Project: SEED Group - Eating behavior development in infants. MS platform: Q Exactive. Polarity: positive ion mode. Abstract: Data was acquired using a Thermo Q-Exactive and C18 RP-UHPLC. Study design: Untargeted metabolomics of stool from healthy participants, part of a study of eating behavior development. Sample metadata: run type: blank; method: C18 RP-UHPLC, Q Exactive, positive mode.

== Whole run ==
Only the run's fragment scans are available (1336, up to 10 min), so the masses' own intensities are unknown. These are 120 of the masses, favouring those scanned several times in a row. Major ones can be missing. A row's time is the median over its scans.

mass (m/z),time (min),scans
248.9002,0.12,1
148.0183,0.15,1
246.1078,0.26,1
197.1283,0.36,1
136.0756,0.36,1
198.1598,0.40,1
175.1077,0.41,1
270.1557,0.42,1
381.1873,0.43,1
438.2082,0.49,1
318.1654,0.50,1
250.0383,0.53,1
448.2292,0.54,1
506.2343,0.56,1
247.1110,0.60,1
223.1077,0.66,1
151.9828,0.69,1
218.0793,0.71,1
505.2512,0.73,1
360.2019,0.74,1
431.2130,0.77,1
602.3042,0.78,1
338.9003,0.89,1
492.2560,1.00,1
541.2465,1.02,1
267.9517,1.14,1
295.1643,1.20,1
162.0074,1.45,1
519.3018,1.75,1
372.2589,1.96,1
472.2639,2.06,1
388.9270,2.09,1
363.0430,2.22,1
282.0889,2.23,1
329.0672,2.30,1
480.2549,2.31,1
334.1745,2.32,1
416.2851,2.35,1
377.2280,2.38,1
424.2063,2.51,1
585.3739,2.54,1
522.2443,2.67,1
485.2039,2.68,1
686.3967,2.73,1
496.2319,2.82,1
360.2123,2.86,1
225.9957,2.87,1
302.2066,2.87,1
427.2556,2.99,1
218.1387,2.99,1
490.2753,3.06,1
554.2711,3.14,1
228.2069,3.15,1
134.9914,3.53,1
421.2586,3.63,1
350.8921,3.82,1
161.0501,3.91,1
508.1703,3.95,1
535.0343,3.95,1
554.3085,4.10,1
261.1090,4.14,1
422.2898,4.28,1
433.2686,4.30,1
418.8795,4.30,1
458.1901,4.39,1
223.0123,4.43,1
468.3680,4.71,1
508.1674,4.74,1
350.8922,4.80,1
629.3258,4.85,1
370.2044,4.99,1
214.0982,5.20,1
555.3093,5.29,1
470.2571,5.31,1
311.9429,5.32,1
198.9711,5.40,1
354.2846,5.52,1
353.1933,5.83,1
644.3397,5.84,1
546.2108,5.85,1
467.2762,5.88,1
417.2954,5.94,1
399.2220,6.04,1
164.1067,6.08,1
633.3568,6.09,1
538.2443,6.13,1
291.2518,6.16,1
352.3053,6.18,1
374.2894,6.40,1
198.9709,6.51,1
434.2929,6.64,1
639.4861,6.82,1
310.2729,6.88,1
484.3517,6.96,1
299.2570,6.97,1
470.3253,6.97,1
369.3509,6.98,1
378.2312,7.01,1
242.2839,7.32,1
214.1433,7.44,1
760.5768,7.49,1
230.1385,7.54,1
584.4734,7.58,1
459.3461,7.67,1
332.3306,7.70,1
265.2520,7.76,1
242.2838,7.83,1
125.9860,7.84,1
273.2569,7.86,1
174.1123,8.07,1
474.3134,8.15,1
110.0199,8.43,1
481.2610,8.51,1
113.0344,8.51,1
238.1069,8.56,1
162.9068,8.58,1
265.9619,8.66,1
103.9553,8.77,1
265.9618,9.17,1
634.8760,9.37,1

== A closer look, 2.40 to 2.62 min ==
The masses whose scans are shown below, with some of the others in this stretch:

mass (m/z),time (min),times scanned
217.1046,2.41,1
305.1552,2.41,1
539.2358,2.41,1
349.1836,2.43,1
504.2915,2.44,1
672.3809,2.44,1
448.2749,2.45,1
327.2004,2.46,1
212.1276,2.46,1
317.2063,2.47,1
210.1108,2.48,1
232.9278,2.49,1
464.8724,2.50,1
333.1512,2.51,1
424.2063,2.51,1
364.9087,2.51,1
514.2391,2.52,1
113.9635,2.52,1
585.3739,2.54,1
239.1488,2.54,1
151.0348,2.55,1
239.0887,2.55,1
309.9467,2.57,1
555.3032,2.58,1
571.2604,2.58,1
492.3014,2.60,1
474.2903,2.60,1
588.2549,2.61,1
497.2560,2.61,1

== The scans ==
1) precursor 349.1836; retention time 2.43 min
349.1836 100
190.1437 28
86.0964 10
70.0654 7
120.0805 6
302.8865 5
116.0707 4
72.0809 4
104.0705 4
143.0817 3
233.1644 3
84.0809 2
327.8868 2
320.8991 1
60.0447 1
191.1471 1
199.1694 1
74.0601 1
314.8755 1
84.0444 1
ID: Low-mass fragments fit 143.0817 C6H11N2O2+, 120.0805 C8H10N+, 116.0707 C5H10NO2+, 104.0705 C4H10NO2+, 86.0964 C5H12N+, 84.0809 C5H10N+, 72.0809 C4H10N+, 70.0654 C4H8N+. Commonly read as 120.0805 (phenylalanine immonium), 86.0964 (leucine or isoleucine immonium), 70.0654 (proline immonium), though other structures fit. No confident formula. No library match.

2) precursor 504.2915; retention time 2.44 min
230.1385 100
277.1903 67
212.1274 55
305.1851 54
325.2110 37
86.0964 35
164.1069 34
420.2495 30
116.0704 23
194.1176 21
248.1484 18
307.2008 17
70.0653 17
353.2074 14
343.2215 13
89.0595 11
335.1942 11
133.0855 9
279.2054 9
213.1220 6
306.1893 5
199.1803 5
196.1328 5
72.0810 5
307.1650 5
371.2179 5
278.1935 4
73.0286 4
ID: Ion C23H42N3O9+, likely [M+H]+ of C23H41N3O9; structure open. (p = 0.98). Class: Carboxylic acids and derivatives.
Fragment ions: 70.0653 C4H8N+; 72.0810 C4H10N+; 86.0964 C5H12N+; 89.0595 C4H9O2+; 116.0704 C5H10NO2+; 133.0855 C6H13O3+; 164.1069 C10H14NO+; 194.1176 C11H16NO2+; 196.1328 C11H18NO2+; 199.1803 C11H23N2O+; 212.1274 C11H18NO3+; 230.1385 C11H20NO4+; 248.1484 C11H22NO5+; 277.1903 C16H25N2O2+; 279.2054 C16H27N2O2+; 307.2008 C17H27N2O3+; 325.2110 C17H29N2O4+; 343.2215 C17H31N2O5+; 353.2074 C18H29N2O5+; 371.2179 C18H31N2O6+; 420.2495 C22H34N3O5+

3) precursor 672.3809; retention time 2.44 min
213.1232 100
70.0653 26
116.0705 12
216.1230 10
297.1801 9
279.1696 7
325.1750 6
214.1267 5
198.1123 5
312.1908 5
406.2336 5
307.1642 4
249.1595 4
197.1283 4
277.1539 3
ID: Best ion formula, uncertain: C31H54N5O11+. This ion alone may not settle the call. (p = 0.72).
Fragment ions: 70.0653 C4H8N+; 116.0705 C5H10NO2+; 198.1123 C10H16NO3+; 213.1232 C10H17N2O3+; 216.1230 C10H18NO4+; 249.1595 C14H21N2O2+; 279.1696 C15H23N2O3+; 297.1801 C15H25N2O4+; 307.1642 C16H23N2O4+; 312.1908 C15H26N3O4+; 325.1750 C16H25N2O5+; 406.2336 C21H32N3O5+

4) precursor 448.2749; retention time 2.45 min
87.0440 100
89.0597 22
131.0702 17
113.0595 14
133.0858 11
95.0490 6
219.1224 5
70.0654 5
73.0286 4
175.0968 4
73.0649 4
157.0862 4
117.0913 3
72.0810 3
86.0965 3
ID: Best ion formula, uncertain: C18H42NO11+. (p = 0.66).
Fragment ions: 73.0286 C3H5O2+; 87.0440 C4H7O2+; 89.0597 C4H9O2+; 95.0490 C6H7O+; 113.0595 C6H9O2+; 131.0702 C6H11O3+; 133.0858 C6H13O3+; 175.0968 C8H15O4+; 219.1224 C10H19O5+

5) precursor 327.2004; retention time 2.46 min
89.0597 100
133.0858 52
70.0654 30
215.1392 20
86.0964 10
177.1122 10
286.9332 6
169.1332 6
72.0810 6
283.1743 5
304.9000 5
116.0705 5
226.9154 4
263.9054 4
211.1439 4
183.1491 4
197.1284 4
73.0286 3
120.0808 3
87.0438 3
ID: Low-mass fragments fit 133.0858 C6H13O3+, 89.0597 C4H9O2+, 86.0964 C5H12N+, 72.0810 C4H10N+, 70.0654 C4H8N+. Commonly read as 133.0858 (polyethylene glycol unit), 89.0597 (polyethylene glycol unit), 70.0654 (proline immonium), though other structures fit. No confident formula. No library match.

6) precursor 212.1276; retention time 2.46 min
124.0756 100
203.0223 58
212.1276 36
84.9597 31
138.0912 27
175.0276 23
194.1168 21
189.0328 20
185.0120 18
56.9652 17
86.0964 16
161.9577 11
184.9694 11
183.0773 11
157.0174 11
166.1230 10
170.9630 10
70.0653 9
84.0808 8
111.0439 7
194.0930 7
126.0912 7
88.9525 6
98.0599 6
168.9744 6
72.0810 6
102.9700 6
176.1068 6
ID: Composition C11H18NO3+; not identified further.

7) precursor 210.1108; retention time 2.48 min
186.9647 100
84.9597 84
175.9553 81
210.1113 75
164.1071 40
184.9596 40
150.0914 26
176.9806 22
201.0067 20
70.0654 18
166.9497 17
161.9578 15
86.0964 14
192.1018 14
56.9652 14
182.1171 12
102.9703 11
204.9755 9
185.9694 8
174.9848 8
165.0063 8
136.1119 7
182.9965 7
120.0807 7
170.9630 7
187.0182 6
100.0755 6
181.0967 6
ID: Neutral losses: CO to 182.1171. Low-mass fragments fit 164.1071 C10H14NO+, 150.0914 C9H12NO+, 136.1119 C9H14N+, 120.0807 C8H10N+, 86.0964 C5H12N+, 70.0654 C4H8N+. Commonly read as 70.0654 (proline immonium), though other structures fit. No confident formula. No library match.

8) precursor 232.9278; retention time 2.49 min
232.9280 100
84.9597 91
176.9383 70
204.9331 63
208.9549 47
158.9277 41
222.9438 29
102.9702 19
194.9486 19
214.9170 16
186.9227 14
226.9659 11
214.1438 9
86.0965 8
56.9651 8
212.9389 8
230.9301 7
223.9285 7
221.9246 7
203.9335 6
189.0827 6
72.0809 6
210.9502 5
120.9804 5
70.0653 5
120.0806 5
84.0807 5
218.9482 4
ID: Likely inorganic or metal-containing ion. (p = 0.80)

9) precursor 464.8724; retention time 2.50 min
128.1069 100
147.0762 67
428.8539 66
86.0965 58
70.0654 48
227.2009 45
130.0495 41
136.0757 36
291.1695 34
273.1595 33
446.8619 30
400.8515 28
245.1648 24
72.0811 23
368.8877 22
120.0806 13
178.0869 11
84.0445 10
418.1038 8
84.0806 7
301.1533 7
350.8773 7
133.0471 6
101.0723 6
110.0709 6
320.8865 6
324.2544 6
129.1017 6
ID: Neutral losses: H2O to 446.8619. Low-mass fragments fit 147.0762 C5H11N2O3+, 136.0757 C8H10NO+, 130.0495 C5H8NO3+, 120.0806 C8H10N+, 110.0709 C5H8N3+, 86.0965 C5H12N+, 84.0806 C5H10N+, 84.0445 C4H6NO+, 72.0811 C4H10N+, 70.0654 C4H8N+. Commonly read as 136.0757 (tyrosine immonium), 86.0965 (leucine or isoleucine immonium), 70.0654 (proline immonium), though other structures fit. No confident formula. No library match.

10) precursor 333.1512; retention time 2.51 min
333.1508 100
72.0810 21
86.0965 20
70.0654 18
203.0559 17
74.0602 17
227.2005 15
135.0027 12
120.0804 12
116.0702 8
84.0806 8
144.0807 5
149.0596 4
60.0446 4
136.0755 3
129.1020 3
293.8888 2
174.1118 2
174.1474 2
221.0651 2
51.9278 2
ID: Low-mass fragments fit 120.0804 C8H10N+, 116.0702 C5H10NO2+, 86.0965 C5H12N+, 84.0806 C5H10N+, 74.0602 C3H8NO+, 72.0810 C4H10N+, 70.0654 C4H8N+, 60.0446 C2H6NO+. Commonly read as 120.0804 (phenylalanine immonium), 86.0965 (leucine or isoleucine immonium), 84.0806 (lysine or pipecolate immonium), though other structures fit. No confident formula. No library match.

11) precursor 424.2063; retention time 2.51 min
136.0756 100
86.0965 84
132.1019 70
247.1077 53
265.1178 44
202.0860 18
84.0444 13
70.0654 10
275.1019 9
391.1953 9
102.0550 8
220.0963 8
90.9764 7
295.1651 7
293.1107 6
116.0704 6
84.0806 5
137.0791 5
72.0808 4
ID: Tentatively Glu-Leu-Tyr, CC(C)CC(NC(=O)C(N)CCC(=O)O)C(=O)NC(Cc1ccc(O)cc1)C(=O)O or a related isomer (C20H29N3O7, [M+H]+). (p = 0.52). Class: Polypeptides.
Fragment ions: 70.0654 C4H8N+; 72.0808 C4H10N+; 84.0444 C4H6NO+; 84.0806 C5H10N+; 86.0965 C5H12N+; 102.0550 C4H8NO2+; 116.0704 C5H10NO2+; 132.1019 C6H14NO2+; 136.0756 C8H10NO+; 202.0860 C12H12NO2+; 220.0963 C12H14NO3+; 247.1077 C13H15N2O3+; 265.1178 C13H17N2O4+; 275.1019 C14H15N2O4+; 295.1651 C15H23N2O4+

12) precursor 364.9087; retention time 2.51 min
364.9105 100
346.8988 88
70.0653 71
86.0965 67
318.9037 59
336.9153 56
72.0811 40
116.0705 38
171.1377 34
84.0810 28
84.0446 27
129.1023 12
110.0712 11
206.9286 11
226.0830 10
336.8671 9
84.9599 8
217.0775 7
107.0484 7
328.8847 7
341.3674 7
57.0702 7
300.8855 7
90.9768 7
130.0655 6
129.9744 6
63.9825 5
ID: Likely inorganic or metal-containing ion. This scan alone may not settle the call. (p = 0.78)

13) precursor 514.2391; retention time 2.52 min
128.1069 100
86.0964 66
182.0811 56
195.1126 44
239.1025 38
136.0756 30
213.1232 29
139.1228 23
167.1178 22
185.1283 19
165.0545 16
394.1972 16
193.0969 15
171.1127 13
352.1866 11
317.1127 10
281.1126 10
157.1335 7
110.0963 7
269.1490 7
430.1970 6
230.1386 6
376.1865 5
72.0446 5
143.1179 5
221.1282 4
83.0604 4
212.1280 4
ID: Ion C23H36N3O10+, likely [M+H]+ of C23H35N3O10; structure open. (p = 0.81).
Fragment ions: 72.0446 C3H6NO+; 83.0604 C4H7N2+; 86.0964 C5H12N+; 110.0963 C7H12N+; 128.1069 C7H14NO+; 136.0756 C8H10NO+; 139.1228 C8H15N2+; 143.1179 C7H15N2O+; 157.1335 C8H17N2O+; 165.0545 C9H9O3+; 167.1178 C9H15N2O+; 171.1127 C8H15N2O2+; 182.0811 C9H12NO3+; 185.1283 C9H17N2O2+; 193.0969 C10H13N2O2+; 195.1126 C10H15N2O2+; 213.1232 C10H17N2O3+; 221.1282 C12H17N2O2+; 230.1386 C11H20NO4+; 239.1025 C11H15N2O4+; 269.1490 C13H21N2O4+; 281.1126 C13H17N2O5+; 352.1866 C17H26N3O5+; 376.1865 C19H26N3O5+; 394.1972 C19H28N3O6+; 430.1970 C22H28N3O6+

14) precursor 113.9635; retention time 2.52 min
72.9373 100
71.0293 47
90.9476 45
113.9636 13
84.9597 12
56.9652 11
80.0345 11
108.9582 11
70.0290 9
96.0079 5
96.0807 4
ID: Reads as iron adduct ion (FeC2H4NO+). (p = 0.97)

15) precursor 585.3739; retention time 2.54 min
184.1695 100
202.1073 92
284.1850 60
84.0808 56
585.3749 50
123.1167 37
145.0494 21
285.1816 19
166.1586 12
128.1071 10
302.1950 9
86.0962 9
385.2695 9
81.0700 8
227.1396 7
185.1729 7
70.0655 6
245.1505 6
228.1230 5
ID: Low-mass fragments fit 166.1586 C11H20N+, 128.1071 C7H14NO+, 123.1167 C9H15+, 86.0962 C5H12N+, 84.0808 C5H10N+, 81.0700 C6H9+, 70.0655 C4H8N+. Commonly read as 84.0808 (lysine or pipecolate immonium), though other structures fit. Formula candidates: C30H53N2O9+, score 0.26. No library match.

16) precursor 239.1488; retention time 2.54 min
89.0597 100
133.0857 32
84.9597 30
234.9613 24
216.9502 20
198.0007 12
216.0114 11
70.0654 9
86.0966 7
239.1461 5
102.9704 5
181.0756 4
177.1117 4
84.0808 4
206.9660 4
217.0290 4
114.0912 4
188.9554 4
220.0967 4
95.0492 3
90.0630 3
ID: [M+H]+ of C10H22O6, probably pentaethylene glycol, OCCOCCOCCOCCOCCO. (p = 0.85). Class: Organooxygen compounds.
Fragment ions: 89.0597 C4H9O2+ (*CCOCCO); 133.0857 C6H13O3+ (*CCOCCOCCO); 177.1117 C8H17O4+ (*CCOCCOCCOCCO); 239.1461 C10H23O6+ (precursor)
Ranked candidates for C10H22O6 [M+H]+: pentaethylene glycol, OCCOCCOCCOCCOCCO 85%; none of these 15%

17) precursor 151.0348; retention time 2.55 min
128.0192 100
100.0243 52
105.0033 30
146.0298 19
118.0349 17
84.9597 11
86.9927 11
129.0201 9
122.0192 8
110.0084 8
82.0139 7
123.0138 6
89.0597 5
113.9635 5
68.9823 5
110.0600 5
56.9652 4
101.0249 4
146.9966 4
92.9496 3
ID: Reads as magnesium adduct ion (MgC5H7N2O2+). This scan alone may not settle the call. (p = 0.77)

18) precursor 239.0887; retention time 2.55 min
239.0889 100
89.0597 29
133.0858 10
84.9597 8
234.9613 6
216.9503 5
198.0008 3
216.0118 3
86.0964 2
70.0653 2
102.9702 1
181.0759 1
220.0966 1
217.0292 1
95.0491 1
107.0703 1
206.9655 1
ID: Low-mass fragments fit 133.0858 C6H13O3+, 89.0597 C4H9O2+, 86.0964 C5H12N+, 70.0653 C4H8N+. Commonly read as 133.0858 (polyethylene glycol unit), 89.0597 (polyethylene glycol unit), though other structures fit. No confident formula. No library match.

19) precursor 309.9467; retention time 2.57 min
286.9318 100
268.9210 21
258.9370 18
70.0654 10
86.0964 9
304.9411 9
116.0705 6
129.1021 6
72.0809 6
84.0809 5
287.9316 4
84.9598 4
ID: Likely inorganic or metal-containing ion. (p = 0.80)

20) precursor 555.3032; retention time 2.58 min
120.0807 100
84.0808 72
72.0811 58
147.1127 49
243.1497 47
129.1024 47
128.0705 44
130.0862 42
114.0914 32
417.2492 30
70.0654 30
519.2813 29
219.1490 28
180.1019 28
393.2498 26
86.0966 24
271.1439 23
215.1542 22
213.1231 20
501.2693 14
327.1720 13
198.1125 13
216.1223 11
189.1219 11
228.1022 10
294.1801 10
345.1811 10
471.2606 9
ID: Neutral losses: 2 H2O to 519.2813, C6H10O5 to 393.2498. Low-mass fragments fit 147.1127 C6H15N2O2+, 129.1024 C6H13N2O+, 120.0807 C8H10N+, 114.0914 C6H12NO+, 86.0966 C5H12N+, 84.0808 C5H10N+, 72.0811 C4H10N+, 70.0654 C4H8N+. Commonly read as 120.0807 (phenylalanine immonium), 86.0966 (leucine or isoleucine immonium), 84.0808 (lysine or pipecolate immonium), though other structures fit. No confident formula. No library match.

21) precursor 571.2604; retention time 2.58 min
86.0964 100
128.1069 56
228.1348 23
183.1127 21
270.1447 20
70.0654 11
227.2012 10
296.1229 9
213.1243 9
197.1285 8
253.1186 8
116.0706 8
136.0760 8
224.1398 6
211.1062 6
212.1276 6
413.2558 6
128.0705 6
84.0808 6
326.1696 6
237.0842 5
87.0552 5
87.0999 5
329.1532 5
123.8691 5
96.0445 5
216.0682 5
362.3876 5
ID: Best ion formula, uncertain: C25H39N4O11+. This ion alone may not settle the call. (p = 0.69).
Fragment ions: 70.0654 C4H8N+; 84.0808 C5H10N+; 86.0964 C5H12N+; 87.0552 C3H7N2O+; 96.0445 C5H6NO+; 116.0706 C5H10NO2+; 128.0705 C6H10NO2+; 128.1069 C7H14NO+; 136.0760 C8H10NO+; 183.1127 C9H15N2O2+; 197.1285 C10H17N2O2+; 212.1276 C11H18NO3+; 213.1243 C10H17N2O3+; 224.1398 C11H18N3O2+; 227.2012 C14H27O2+; 228.1348 C10H18N3O3+; 253.1186 C12H17N2O4+; 270.1447 C12H20N3O4+; 296.1229 C13H18N3O5+; 326.1696 C15H24N3O5+; 329.1532 C23H21O2+; 413.2558 C23H33N4O3+

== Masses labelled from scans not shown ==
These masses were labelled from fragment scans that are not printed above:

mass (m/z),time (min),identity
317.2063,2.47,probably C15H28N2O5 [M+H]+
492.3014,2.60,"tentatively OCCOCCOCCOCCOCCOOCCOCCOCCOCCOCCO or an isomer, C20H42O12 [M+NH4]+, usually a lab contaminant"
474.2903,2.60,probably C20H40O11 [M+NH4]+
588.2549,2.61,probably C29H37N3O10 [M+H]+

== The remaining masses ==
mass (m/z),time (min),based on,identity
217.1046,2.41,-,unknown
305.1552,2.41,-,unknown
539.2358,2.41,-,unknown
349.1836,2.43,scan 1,unknown
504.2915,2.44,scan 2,probably C23H41N3O9 [M+H]+
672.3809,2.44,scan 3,tentatively C31H54N5O11+
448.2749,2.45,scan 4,"tentatively C18H42NO11+, in a PEG-type series, so probably a contaminant"
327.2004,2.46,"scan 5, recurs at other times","unknown (perhaps background, or a peak's tail)"
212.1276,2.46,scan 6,probably C11H18NO3+
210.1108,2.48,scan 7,unknown
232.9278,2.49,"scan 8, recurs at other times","probably an inorganic or metal-containing ion (perhaps background, or a peak's tail)"
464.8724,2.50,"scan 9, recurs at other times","unknown (perhaps background, or a peak's tail)"
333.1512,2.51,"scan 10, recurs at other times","unknown (perhaps background, or a peak's tail)"
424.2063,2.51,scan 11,"tentatively Glu-Leu-Tyr or an isomer, C20H29N3O7 [M+H]+"
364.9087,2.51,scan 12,probably an inorganic or metal-containing ion
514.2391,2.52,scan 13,probably C23H35N3O10 [M+H]+
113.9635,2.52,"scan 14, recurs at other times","probably an iron adduct ion (perhaps background, or a peak's tail)"
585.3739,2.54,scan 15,unknown
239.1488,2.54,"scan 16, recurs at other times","likely pentaethylene glycol, C10H22O6 [M+H]+, usually a lab contaminant (perhaps background, or a peak's tail)"
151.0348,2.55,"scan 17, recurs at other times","probably a magnesium adduct ion (perhaps background, or a peak's tail)"
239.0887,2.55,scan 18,unknown
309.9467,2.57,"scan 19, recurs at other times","probably an inorganic or metal-containing ion (perhaps background, or a peak's tail)"
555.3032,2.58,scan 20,unknown
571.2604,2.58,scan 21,tentatively C25H39N4O11+
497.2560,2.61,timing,"probably [M+Na]+ of the molecule that gives 492.3014 (tentatively OCCOCCOCCOCCOCCOOCCOCCOCCOCCOCCO or an isomer), usually a lab contaminant"

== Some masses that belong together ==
- At 2.60 min, 2 masses probably come from one molecule, tentatively OCCOCCOCCOCCOCCOOCCOCCOCCOCCOCCO or an isomer (C20H42O12), usually a lab contaminant: 492.3014 [M+NH4]+ and 497.2560 [M+Na]+.